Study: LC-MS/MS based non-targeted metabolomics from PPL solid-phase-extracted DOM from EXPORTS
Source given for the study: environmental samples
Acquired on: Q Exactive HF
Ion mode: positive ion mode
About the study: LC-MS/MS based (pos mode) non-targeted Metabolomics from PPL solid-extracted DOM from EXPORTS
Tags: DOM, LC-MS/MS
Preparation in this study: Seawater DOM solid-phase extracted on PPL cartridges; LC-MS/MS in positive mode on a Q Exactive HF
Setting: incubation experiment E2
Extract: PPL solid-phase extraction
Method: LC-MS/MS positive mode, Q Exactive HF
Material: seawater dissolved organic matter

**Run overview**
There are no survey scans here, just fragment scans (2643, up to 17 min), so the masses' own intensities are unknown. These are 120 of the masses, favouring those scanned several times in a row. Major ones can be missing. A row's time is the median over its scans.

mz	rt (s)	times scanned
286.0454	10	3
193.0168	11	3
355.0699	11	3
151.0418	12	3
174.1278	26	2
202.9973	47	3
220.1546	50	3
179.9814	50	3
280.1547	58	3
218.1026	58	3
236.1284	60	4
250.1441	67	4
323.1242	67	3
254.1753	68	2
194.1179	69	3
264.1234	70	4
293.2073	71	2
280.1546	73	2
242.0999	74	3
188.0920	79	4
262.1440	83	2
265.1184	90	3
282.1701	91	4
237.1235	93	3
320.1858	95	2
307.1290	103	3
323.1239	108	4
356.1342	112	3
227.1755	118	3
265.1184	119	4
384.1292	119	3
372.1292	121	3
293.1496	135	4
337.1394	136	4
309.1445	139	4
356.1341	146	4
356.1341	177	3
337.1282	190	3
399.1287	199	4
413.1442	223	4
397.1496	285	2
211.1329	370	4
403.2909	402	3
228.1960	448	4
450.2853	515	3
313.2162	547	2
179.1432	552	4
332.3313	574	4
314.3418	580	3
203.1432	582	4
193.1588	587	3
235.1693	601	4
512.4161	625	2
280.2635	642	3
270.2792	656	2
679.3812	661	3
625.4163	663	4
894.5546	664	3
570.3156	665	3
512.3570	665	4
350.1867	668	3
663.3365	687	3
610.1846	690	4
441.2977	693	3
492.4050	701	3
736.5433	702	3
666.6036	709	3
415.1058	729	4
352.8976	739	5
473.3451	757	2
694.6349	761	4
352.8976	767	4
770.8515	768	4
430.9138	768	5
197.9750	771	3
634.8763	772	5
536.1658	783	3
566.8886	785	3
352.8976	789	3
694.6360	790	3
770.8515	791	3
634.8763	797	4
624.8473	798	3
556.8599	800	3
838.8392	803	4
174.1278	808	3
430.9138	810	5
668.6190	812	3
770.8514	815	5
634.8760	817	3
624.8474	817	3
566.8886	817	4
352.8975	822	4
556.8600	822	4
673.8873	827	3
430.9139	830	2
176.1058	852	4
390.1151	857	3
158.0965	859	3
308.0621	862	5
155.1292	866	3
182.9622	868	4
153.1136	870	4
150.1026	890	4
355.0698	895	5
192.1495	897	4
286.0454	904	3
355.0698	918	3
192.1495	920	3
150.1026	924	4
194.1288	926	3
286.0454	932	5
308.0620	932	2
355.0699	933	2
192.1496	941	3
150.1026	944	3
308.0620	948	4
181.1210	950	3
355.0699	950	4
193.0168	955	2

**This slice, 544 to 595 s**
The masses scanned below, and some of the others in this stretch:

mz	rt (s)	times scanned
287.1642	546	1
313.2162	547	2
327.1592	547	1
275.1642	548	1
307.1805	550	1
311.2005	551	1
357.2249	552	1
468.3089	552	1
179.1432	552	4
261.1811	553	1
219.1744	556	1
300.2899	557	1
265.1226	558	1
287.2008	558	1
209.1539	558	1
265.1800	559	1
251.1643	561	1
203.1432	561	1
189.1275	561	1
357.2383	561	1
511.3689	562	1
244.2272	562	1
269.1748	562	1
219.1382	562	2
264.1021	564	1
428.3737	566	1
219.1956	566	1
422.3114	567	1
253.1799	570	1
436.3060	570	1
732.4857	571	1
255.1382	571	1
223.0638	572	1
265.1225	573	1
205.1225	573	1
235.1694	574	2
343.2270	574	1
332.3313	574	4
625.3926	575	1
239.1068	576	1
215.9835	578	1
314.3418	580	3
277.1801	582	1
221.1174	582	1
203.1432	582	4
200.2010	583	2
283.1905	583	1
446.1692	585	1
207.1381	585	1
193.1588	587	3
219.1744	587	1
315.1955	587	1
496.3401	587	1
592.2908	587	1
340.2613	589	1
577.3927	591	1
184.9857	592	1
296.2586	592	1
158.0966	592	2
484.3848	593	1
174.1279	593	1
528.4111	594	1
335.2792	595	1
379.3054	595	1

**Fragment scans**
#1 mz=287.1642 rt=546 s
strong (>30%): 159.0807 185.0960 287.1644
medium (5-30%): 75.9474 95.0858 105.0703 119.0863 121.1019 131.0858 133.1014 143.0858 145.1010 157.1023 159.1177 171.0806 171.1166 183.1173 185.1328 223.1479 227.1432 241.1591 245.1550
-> C18H23O3+; most likely C18H22O3 as [M+H]+. No structure assigned. Class: Prenol lipids.
Ranked candidates for C18H22O3 [M+H]+: 0.10 Cc1ccc2c(c1)C(=O)CC1C(C)(C(=O)O)CCCC21C; 0.05 CC(=O)c1ccc2c(c1)C1(C)CCCC2(C)C1CC(=O)O; 0.85 something else
Annotated peaks: m/z 287.1644 C18H23O3+ (precursor); m/z 245.1550 C16H21O2+ loss of C2H2O; m/z 241.1591 C17H21O+ loss of CH2O2; m/z 227.1432 C16H19O+ loss of C2H4O2; m/z 223.1479 C17H19+ loss of CH2O2 + H2O; m/z 185.1328 C14H17+; m/z 185.0960 C13H13O+; m/z 183.1173 C14H15+; m/z 171.1166 C13H15+; m/z 171.0806 C12H11O+; m/z 159.1177 C12H15+; m/z 159.0807 C11H11O+; m/z 157.1023 C12H13+; m/z 145.1010 C11H13+; m/z 143.0858 C11H11+; m/z 133.1014 C10H13+; m/z 131.0858 C10H11+; m/z 121.1019 C9H13+; m/z 119.0863 C9H11+; m/z 105.0703 C8H9+; m/z 95.0858 C7H11+

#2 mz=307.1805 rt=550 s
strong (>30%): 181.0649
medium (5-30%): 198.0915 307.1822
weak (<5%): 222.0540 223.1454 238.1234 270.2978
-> Composition C20H23N2O+; not identified further.
Annotated peaks: m/z 307.1822 C20H23N2O+ (precursor); m/z 198.0915 C13H12NO+; m/z 181.0649 C13H9O+

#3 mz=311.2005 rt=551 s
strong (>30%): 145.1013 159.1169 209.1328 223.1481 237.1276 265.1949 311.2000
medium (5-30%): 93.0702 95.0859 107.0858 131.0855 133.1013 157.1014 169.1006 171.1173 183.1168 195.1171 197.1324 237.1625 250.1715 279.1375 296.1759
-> Composition C21H27O2+; not identified further.
Annotated peaks: m/z 311.2000 C21H27O2+ (precursor); m/z 250.1715 C19H22+•; m/z 237.1276 C17H17O+ loss of C4H10O; m/z 223.1481 C17H19+ loss of C4H8O2; m/z 209.1328 C16H17+; m/z 197.1324 C15H17+; m/z 195.1171 C15H15+; m/z 183.1168 C14H15+; m/z 171.1173 C13H15+; m/z 159.1169 C12H15+; m/z 157.1014 C12H13+; m/z 145.1013 C11H13+; m/z 133.1013 C10H13+; m/z 131.0855 C10H11+; m/z 107.0858 C8H11+; m/z 95.0859 C7H11+; m/z 93.0702 C7H9+

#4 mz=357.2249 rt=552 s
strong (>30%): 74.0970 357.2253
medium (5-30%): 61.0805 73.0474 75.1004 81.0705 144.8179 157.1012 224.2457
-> By mass alone: 157.1012 C12H13+, 81.0705 C6H9+, 74.0970 C4H12N+.

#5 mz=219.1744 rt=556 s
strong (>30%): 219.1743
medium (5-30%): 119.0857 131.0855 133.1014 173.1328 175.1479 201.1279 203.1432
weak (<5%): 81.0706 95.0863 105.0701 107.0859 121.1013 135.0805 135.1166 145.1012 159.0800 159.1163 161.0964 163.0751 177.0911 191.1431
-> Composition C15H23O+; not identified further.
Ranked candidates for C15H24O2 [M+H-H2O]+: 0.44 3,5-Di-tert-butyl-4-hydroxybenzyl alcohol, CC(C)(C)c1cc(CO)cc(C(C)(C)C)c1O; 0.12 2,5-Di-tert-butyl-4-methoxyphenol, COc1cc(C(C)(C)C)c(O)cc1C(C)(C)C; 0.07 2,6-di-tert-butyl-4-methoxyphenol, COc1cc(C(C)(C)C)c(O)c(C(C)(C)C)c1; 0.37 something else
Annotated peaks: m/z 219.1743 C15H23O+ (precursor); m/z 203.1432 C14H19O+ loss of CH4; m/z 191.1431 C13H19O+ loss of C2H4; m/z 175.1479 C13H19+ loss of C2H4O; m/z 173.1328 C13H17+ loss of C2H6O; m/z 161.0964 C11H13O+ loss of C4H10; m/z 159.1163 C12H15+ loss of C3H8O; m/z 145.1012 C11H13+ loss of C4H10O; m/z 135.1166 C10H15+ loss of C5H8O; m/z 135.0805 C9H11O+ loss of C6H12; m/z 133.1014 C10H13+ loss of C5H10O; m/z 131.0855 C10H11+ loss of C5H12O; m/z 121.1013 C9H13+ loss of C6H10O; m/z 119.0857 C9H11+; m/z 107.0859 C8H11+; m/z 105.0701 C8H9+; m/z 95.0863 C7H11+; m/z 81.0706 C6H9+

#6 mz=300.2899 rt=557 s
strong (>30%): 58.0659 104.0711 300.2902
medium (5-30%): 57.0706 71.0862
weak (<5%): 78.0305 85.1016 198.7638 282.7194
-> Composition C18H38NO2+; not identified further.
Ranked candidates: 0.06 laurcetium, CCCCCCCCCCCC[N+](C)(C)CC(=O)OCC as [M]+; 0.04 carboxymethyl-dimethyl-tetradecylazanium, CCCCCCCCCCCCCC[N+](C)(C)CC(=O)O as [M+H]+; 0.90 something else
Annotated peaks: m/z 300.2902 C18H38NO2+ (precursor); m/z 104.0711 C4H10NO2+; m/z 85.1016 C6H13+; m/z 71.0862 C5H11+; m/z 58.0659 C3H8N+; m/z 57.0706 C4H9+

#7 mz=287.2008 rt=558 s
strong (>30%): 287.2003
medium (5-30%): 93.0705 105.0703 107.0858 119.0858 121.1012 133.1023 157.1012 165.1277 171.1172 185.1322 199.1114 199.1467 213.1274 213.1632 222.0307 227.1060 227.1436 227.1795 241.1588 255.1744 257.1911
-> Composition C19H27O2+; not identified further.
Annotated peaks: m/z 287.2003 C19H27O2+ (precursor); m/z 257.1911 C18H25O+ loss of CH2O; m/z 255.1744 C18H23O+ loss of CH4O; m/z 241.1588 C17H21O+ loss of C2H6O; m/z 227.1795 C17H23+ loss of C2H4O2; m/z 227.1436 C16H19O+ loss of C3H8O; m/z 213.1274 C15H17O+ loss of C4H10O; m/z 185.1322 C14H17+; m/z 171.1172 C13H15+; m/z 165.1277 C11H17O+; m/z 157.1012 C12H13+; m/z 133.1023 C10H13+; m/z 121.1012 C9H13+; m/z 119.0858 C9H11+; m/z 107.0858 C8H11+; m/z 105.0703 C8H9+; m/z 93.0705 C7H9+

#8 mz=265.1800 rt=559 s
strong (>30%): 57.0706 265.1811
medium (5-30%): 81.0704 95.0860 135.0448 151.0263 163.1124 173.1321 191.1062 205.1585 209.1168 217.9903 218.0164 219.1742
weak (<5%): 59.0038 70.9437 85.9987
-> C16H25O3+; most likely C16H24O3 as [M+H]+. No structure assigned.
Ranked candidates for C16H24O3 [M+H]+: 0.16 2-(3,5-ditert-butyl-4-hydroxyphenyl)acetic acid, CC(C)(C)c1cc(CC(=O)O)cc(C(C)(C)C)c1O; 0.03 1-(3,5-ditert-butyl-4-hydroxyphenyl)-2-hydroxyethanone, CC(C)(C)c1cc(C(=O)CO)cc(C(C)(C)C)c1O (in silico); 0.81 something else
Annotated peaks: m/z 265.1811 C16H25O3+ (precursor); m/z 219.1742 C15H23O+ loss of CH2O2; m/z 205.1585 C14H21O+ loss of C2H4O2; m/z 173.1321 C13H17+ loss of C3H8O3; m/z 163.1124 C11H15O+; m/z 135.0448 C8H7O2+; m/z 95.0860 C7H11+; m/z 81.0704 C6H9+; m/z 57.0706 C4H9+

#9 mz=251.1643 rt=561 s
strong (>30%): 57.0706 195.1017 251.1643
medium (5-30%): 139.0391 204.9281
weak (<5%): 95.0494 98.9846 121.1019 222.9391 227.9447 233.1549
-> C15H22O3, seen as [M+H]+. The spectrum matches 3,5-Di-Tert-Butyl-4-Hydroxybenzoic Acid, CC(C)(C)c1cc(C(=O)O)cc(C(C)(C)C)c1O (MSI level 2). Class: Benzenoids > Benzene and substituted derivatives.
Annotated peaks: m/z 251.1643 C15H23O3+ (precursor); m/z 233.1549 C15H21O2+ loss of H2O; m/z 195.1017 C11H15O3+ (*c1cc(C(=O)O)cc(C(C)(C)C)c1O); m/z 139.0391 C7H7O3+; m/z 95.0494 C6H7O+; m/z 57.0706 C4H9+ (*C(C)(C)C)

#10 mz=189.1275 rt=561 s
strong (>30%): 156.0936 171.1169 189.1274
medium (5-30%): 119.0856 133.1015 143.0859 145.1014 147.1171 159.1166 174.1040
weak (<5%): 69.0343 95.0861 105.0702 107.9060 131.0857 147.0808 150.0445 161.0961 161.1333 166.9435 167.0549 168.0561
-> Composition C13H17O+; not identified further.
Annotated peaks: m/z 189.1274 C13H17O+ (precursor); m/z 171.1169 C13H15+ loss of H2O; m/z 161.0961 C11H13O+ loss of C2H4; m/z 159.1166 C12H15+ loss of CH2O; m/z 156.0936 C12H12+•; m/z 147.1171 C11H15+ loss of C2H2O; m/z 147.0808 C10H11O+ loss of C3H6; m/z 145.1014 C11H13+ loss of C2H4O; m/z 143.0859 C11H11+ loss of C2H6O; m/z 133.1015 C10H13+ loss of C3H4O; m/z 131.0857 C10H11+ loss of C3H6O; m/z 119.0856 C9H11+ loss of C4H6O; m/z 105.0702 C8H9+ loss of C5H8O; m/z 69.0343 C4H5O+

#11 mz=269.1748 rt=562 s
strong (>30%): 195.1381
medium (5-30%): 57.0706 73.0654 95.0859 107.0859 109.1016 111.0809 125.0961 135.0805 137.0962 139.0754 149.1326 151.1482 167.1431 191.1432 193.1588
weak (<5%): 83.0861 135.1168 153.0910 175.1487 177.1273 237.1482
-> C15H25O4+; most likely C15H24O4 as [M+H]+. No structure assigned.
Annotated peaks: m/z 195.1381 C12H19O2+ loss of C3H6O2; m/z 193.1588 C13H21O+ loss of C2H4O3; m/z 191.1432 C13H19O+ loss of C2H6O3; m/z 167.1431 C11H19O+; m/z 151.1482 C11H19+; m/z 149.1326 C11H17+; m/z 139.0754 C8H11O2+; m/z 137.0962 C9H13O+; m/z 135.0805 C9H11O+; m/z 125.0961 C8H13O+; m/z 111.0809 C7H11O+; m/z 109.1016 C8H13+; m/z 107.0859 C8H11+; m/z 95.0859 C7H11+; m/z 73.0654 C4H9O+; m/z 57.0706 C4H9+

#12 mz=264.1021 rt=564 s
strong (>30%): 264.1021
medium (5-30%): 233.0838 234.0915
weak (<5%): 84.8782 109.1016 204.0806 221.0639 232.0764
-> Composition C17H14NO2+; not identified further.
Annotated peaks: m/z 264.1021 C17H14NO2+ (precursor); m/z 234.0915 C16H12NO+ loss of CH2O; m/z 233.0838 C16H11NO+•; m/z 232.0764 C16H10NO+ loss of CH4O; m/z 204.0806 C15H10N+ loss of C2H4O2

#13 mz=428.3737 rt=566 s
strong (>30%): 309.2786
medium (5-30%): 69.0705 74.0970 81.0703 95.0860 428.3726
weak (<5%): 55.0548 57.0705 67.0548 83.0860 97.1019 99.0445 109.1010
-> Composition C25H50NO4+; not identified further.

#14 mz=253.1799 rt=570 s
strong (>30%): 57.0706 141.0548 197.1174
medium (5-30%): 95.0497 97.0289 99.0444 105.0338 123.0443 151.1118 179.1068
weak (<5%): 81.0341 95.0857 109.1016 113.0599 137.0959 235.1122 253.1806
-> C15H25O3+; most likely C15H24O3 as [M+H]+. No structure assigned.
Ranked candidates for C15H24O3 [M+H]+: 0.09 5,7-ditert-butyl-8-oxabicyclo[3.2.1]octane-3,6-dione, CC(C)(C)C1C(=O)C2(C(C)(C)C)CC(=O)CC1O2; 0.04 CC(C)(C)CC(=O)C=CC=CC(=O)OC(C)(C)C (in silico); 0.87 something else
Annotated peaks: m/z 253.1806 C15H25O3+ (precursor); m/z 197.1174 C11H17O3+ loss of C4H8; m/z 179.1068 C11H15O2+ loss of C4H10O; m/z 151.1118 C10H15O+; m/z 141.0548 C7H9O3+; m/z 137.0959 C9H13O+; m/z 123.0443 C7H7O2+; m/z 105.0338 C7H5O+; m/z 99.0444 C5H7O2+; m/z 97.0289 C5H5O2+; m/z 95.0497 C6H7O+; m/z 57.0706 C4H9+

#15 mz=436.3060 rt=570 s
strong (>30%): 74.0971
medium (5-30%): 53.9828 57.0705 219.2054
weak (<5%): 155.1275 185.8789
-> Best ion formula, uncertain: C25H42NO5+.
Annotated peaks: m/z 74.0971 C4H12N+; m/z 57.0705 C4H9+

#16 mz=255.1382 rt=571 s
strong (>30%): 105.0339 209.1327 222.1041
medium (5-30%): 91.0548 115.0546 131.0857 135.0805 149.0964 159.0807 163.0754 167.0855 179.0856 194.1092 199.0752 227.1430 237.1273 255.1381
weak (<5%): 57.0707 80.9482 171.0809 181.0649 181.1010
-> Composition C17H19O2+; not identified further.
Annotated peaks: m/z 255.1381 C17H19O2+ (precursor); m/z 237.1273 C17H17O+ loss of H2O; m/z 227.1430 C16H19O+ loss of CO; m/z 222.1041 C16H14O+•; m/z 209.1327 C16H17+ loss of CH2O2; m/z 199.0752 C13H11O2+ loss of C4H8; m/z 194.1092 C15H14+•; m/z 181.1010 C14H13+ loss of C3H6O2; m/z 179.0856 C14H11+ loss of C3H8O2; m/z 167.0855 C13H11+ loss of C4H8O2; m/z 163.0754 C10H11O2+ loss of C7H8; m/z 159.0807 C11H11O+ loss of C6H8O; m/z 149.0964 C10H13O+; m/z 135.0805 C9H11O+; m/z 131.0857 C10H11+; m/z 115.0546 C9H7+; m/z 105.0339 C7H5O+; m/z 91.0548 C7H7+

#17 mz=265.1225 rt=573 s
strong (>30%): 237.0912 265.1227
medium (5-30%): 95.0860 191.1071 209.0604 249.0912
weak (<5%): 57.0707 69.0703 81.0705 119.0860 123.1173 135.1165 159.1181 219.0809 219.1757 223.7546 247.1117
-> Composition C18H17O2+; not identified further.
Annotated peaks: m/z 265.1227 C18H17O2+ (precursor); m/z 249.0912 C17H13O2+ loss of CH4; m/z 247.1117 C18H15O+ loss of H2O; m/z 237.0912 C16H13O2+ loss of C2H4; m/z 219.0809 C16H11O+ loss of C2H6O; m/z 209.0604 C14H9O2+ loss of C4H8; m/z 119.0860 C9H11+; m/z 95.0860 C7H11+; m/z 81.0705 C6H9+; m/z 69.0703 C5H9+; m/z 57.0707 C4H9+

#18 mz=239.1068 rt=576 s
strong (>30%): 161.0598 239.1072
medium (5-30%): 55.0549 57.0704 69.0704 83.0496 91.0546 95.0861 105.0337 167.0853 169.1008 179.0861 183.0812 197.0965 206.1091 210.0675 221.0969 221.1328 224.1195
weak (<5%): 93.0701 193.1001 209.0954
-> Composition C16H15O2+; not identified further.
Annotated peaks: m/z 239.1072 C16H15O2+ (precursor); m/z 221.0969 C16H13O+ loss of H2O; m/z 210.0675 C14H10O2+•; m/z 197.0965 C14H13O+ loss of C2H2O; m/z 183.0812 C13H11O+ loss of C3H4O; m/z 179.0861 C14H11+ loss of C2H4O2; m/z 169.1008 C13H13+ loss of C3H2O2; m/z 167.0853 C13H11+ loss of C3H4O2; m/z 161.0598 C10H9O2+ loss of C6H6; m/z 105.0337 C7H5O+; m/z 93.0701 C7H9+; m/z 91.0546 C7H7+; m/z 83.0496 C5H7O+; m/z 69.0704 C5H9+; m/z 57.0704 C4H9+; m/z 55.0549 C4H7+

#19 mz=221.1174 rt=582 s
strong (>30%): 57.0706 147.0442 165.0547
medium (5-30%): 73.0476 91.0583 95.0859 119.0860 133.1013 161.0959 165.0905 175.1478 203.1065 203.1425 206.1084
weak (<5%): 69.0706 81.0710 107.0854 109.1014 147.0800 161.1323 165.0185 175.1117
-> C13H17O3+; most likely C13H16O3 as [M+H]+. No structure assigned. Class: Cinnamic acids and derivatives.
Ranked candidates for C13H16O3 [M+H]+: 0.47 3-(3-tert-butyl-4-hydroxyphenyl)prop-2-enoic acid, CC(C)(C)c1cc(C=CC(=O)O)ccc1O; 0.06 3-(4-butoxyphenyl)prop-2-enoic acid, CCCCOc1ccc(C=CC(=O)O)cc1; 0.05 3-(5-tert-butyl-2-hydroxyphenyl)prop-2-enoic acid, CC(C)(C)c1ccc(O)c(C=CC(=O)O)c1; 0.04 3-[4-(2-methylpropoxy)phenyl]prop-2-enoic acid, CC(C)COc1ccc(C=CC(=O)O)cc1; 0.38 something else
Annotated peaks: m/z 203.1065 C13H15O2+ loss of H2O; m/z 165.0547 C9H9O3+ loss of C4H8; m/z 161.0959 C11H13O+ loss of C2H4O2; m/z 147.0442 C9H7O2+ loss of C4H10O; m/z 133.1013 C10H13+ loss of C3H4O3; m/z 119.0860 C9H11+; m/z 109.1014 C8H13+; m/z 107.0854 C8H11+; m/z 95.0859 C7H11+; m/z 69.0706 C5H9+; m/z 57.0706 C4H9+

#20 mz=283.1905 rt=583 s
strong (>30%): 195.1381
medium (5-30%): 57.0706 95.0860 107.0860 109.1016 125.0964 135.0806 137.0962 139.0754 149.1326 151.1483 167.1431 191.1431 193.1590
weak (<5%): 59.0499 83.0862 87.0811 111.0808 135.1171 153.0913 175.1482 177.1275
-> C16H27O4+; most likely C16H26O4 as [M+H]+. No structure assigned.
Annotated peaks: m/z 195.1381 C12H19O2+ loss of C4H8O2; m/z 193.1590 C13H21O+ loss of C3H6O3; m/z 191.1431 C13H19O+ loss of C3H8O3; m/z 167.1431 C11H19O+; m/z 151.1483 C11H19+; m/z 149.1326 C11H17+; m/z 139.0754 C8H11O2+; m/z 137.0962 C9H13O+; m/z 135.0806 C9H11O+; m/z 125.0964 C8H13O+; m/z 111.0808 C7H11O+; m/z 109.1016 C8H13+; m/z 107.0860 C8H11+; m/z 95.0860 C7H11+; m/z 87.0811 C5H11O+; m/z 57.0706 C4H9+

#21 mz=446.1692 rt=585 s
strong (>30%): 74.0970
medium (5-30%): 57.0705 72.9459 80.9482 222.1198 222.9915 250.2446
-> By mass alone: 74.0970 C4H12N+, 57.0705 C4H9+.

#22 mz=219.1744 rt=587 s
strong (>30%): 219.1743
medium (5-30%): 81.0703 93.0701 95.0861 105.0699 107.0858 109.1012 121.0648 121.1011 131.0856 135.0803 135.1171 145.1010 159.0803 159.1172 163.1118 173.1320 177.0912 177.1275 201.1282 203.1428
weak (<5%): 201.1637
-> Composition C15H23O+; not identified further.
Annotated peaks: m/z 219.1743 C15H23O+ (precursor); m/z 203.1428 C14H19O+ loss of CH4; m/z 201.1637 C15H21+ loss of H2O; m/z 177.1275 C12H17O+ loss of C3H6; m/z 163.1118 C11H15O+ loss of C4H8; m/z 159.1172 C12H15+ loss of C3H8O; m/z 145.1010 C11H13+ loss of C4H10O; m/z 135.1171 C10H15+ loss of C5H8O; m/z 135.0803 C9H11O+ loss of C6H12; m/z 131.0856 C10H11+ loss of C5H12O; m/z 121.1011 C9H13+ loss of C6H10O; m/z 121.0648 C8H9O+ loss of C7H14; m/z 109.1012 C8H13+; m/z 107.0858 C8H11+; m/z 105.0699 C8H9+; m/z 95.0861 C7H11+; m/z 93.0701 C7H9+; m/z 81.0703 C6H9+

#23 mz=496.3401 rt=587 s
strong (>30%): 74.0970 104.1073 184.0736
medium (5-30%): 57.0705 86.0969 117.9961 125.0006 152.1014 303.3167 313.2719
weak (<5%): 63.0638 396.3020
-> Level 3: LPC 16:0 | C24H50NO7P | [M+H]+.
Annotated peaks: m/z 184.0736 C5H15NO4P+; m/z 125.0006 C2H6O4P+; m/z 104.1073 C5H14NO+; m/z 86.0969 C5H12N+; m/z 74.0970 C4H12N+; m/z 57.0705 C4H9+

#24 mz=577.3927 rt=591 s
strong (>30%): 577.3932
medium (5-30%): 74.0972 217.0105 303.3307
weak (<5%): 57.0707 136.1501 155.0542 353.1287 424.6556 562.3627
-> Composition C28H58NaO10+; not identified further. This ion alone may not settle the call.

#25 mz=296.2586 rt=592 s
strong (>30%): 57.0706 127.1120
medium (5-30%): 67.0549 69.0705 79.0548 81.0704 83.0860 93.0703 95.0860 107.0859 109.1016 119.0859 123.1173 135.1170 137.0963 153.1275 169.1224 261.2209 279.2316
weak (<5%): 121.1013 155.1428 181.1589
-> Composition C18H34NO2+; not identified further.
Annotated peaks: m/z 169.1224 C10H17O2+; m/z 155.1428 C10H19O+; m/z 153.1275 C10H17O+; m/z 137.0963 C9H13O+; m/z 135.1170 C10H15+; m/z 127.1120 C8H15O+; m/z 123.1173 C9H15+; m/z 119.0859 C9H11+; m/z 109.1016 C8H13+; m/z 107.0859 C8H11+; m/z 95.0860 C7H11+; m/z 93.0703 C7H9+; m/z 83.0860 C6H11+; m/z 81.0704 C6H9+; m/z 79.0548 C6H7+; m/z 69.0705 C5H9+; m/z 67.0549 C5H7+; m/z 57.0706 C4H9+

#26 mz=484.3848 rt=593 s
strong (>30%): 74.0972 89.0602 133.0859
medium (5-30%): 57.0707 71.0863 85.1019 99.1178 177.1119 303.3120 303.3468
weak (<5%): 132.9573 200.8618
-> Composition C24H54NO8+; not identified further. Class: Organooxygen compounds.
Annotated peaks: m/z 177.1119 C8H17O4+; m/z 133.0859 C6H13O3+; m/z 99.1178 C7H15+; m/z 89.0602 C4H9O2+; m/z 85.1019 C6H13+; m/z 71.0863 C5H11+; m/z 57.0707 C4H9+

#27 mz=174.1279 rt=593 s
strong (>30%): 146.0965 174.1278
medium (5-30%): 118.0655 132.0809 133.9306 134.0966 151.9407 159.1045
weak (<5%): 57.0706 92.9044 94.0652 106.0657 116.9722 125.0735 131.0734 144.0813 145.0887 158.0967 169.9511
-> Composition C12H16N+; not identified further.
Annotated peaks: m/z 174.1278 C12H16N+ (precursor); m/z 159.1045 C11H13N+•; m/z 158.0967 C11H12N+ loss of CH4; m/z 146.0965 C10H12N+ loss of C2H4; m/z 144.0813 C10H10N+ loss of C2H6; m/z 134.0966 C9H12N+ loss of C3H4; m/z 132.0809 C9H10N+ loss of C3H6; m/z 118.0655 C8H8N+ loss of C4H8; m/z 106.0657 C7H8N+ loss of C5H8; m/z 57.0706 C4H9+

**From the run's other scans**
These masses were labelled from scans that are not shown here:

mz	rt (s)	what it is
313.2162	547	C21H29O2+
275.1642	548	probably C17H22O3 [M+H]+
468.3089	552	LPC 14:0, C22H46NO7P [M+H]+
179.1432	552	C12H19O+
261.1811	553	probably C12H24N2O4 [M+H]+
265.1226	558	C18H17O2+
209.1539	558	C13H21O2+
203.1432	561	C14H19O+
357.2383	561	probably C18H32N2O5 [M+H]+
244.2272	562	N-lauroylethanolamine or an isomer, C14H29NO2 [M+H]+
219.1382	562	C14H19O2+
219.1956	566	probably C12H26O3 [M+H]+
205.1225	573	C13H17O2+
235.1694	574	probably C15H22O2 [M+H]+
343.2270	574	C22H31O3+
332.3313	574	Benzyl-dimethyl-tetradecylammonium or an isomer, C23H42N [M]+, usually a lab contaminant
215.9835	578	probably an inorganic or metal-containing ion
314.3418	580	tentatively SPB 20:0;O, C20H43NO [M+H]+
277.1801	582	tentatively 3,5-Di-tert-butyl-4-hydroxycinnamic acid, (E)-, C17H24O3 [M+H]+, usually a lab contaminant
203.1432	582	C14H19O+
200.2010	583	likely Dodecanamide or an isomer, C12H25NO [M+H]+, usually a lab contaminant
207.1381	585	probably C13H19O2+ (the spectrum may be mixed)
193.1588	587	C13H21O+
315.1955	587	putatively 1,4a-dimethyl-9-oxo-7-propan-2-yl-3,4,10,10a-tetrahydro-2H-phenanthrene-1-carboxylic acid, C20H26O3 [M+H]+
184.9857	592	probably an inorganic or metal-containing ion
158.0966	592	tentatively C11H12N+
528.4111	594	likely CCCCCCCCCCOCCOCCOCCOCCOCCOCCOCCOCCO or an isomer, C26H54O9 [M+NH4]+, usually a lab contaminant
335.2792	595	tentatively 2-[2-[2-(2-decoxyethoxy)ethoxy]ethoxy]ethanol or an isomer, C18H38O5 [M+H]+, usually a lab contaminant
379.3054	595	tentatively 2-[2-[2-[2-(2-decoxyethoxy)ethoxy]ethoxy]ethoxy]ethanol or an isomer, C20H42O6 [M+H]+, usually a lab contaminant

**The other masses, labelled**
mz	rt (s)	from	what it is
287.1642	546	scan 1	probably C18H22O3 [M+H]+
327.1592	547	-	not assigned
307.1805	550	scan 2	C20H23N2O+
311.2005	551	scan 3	C21H27O2+
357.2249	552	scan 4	not assigned
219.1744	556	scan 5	C15H23O+
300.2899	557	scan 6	C18H38NO2+
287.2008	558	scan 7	C19H27O2+
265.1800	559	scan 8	probably C16H24O3 [M+H]+
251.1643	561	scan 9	putatively 3,5-Di-Tert-Butyl-4-Hydroxybenzoic Acid, C15H22O3 [M+H]+, usually a lab contaminant
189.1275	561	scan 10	C13H17O+
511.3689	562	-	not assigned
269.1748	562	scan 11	probably C15H24O4 [M+H]+
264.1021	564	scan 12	C17H14NO2+
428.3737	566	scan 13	probably C25H50NO4+
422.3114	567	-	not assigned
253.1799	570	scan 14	probably C15H24O3 [M+H]+
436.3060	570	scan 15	tentatively C25H42NO5+
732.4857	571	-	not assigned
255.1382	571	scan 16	C17H19O2+
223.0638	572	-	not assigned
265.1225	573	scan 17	C18H17O2+
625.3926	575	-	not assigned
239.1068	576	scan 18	C16H15O2+
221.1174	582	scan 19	probably C13H16O3 [M+H]+
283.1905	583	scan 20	probably C16H26O4 [M+H]+
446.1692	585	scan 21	not assigned
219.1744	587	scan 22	C15H23O+
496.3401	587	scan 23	LPC 16:0, C24H50NO7P [M+H]+
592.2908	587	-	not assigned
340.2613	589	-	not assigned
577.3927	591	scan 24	probably C28H58NaO10+
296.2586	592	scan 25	C18H34NO2+
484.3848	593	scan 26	C24H54NO8+
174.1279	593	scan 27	C12H16N+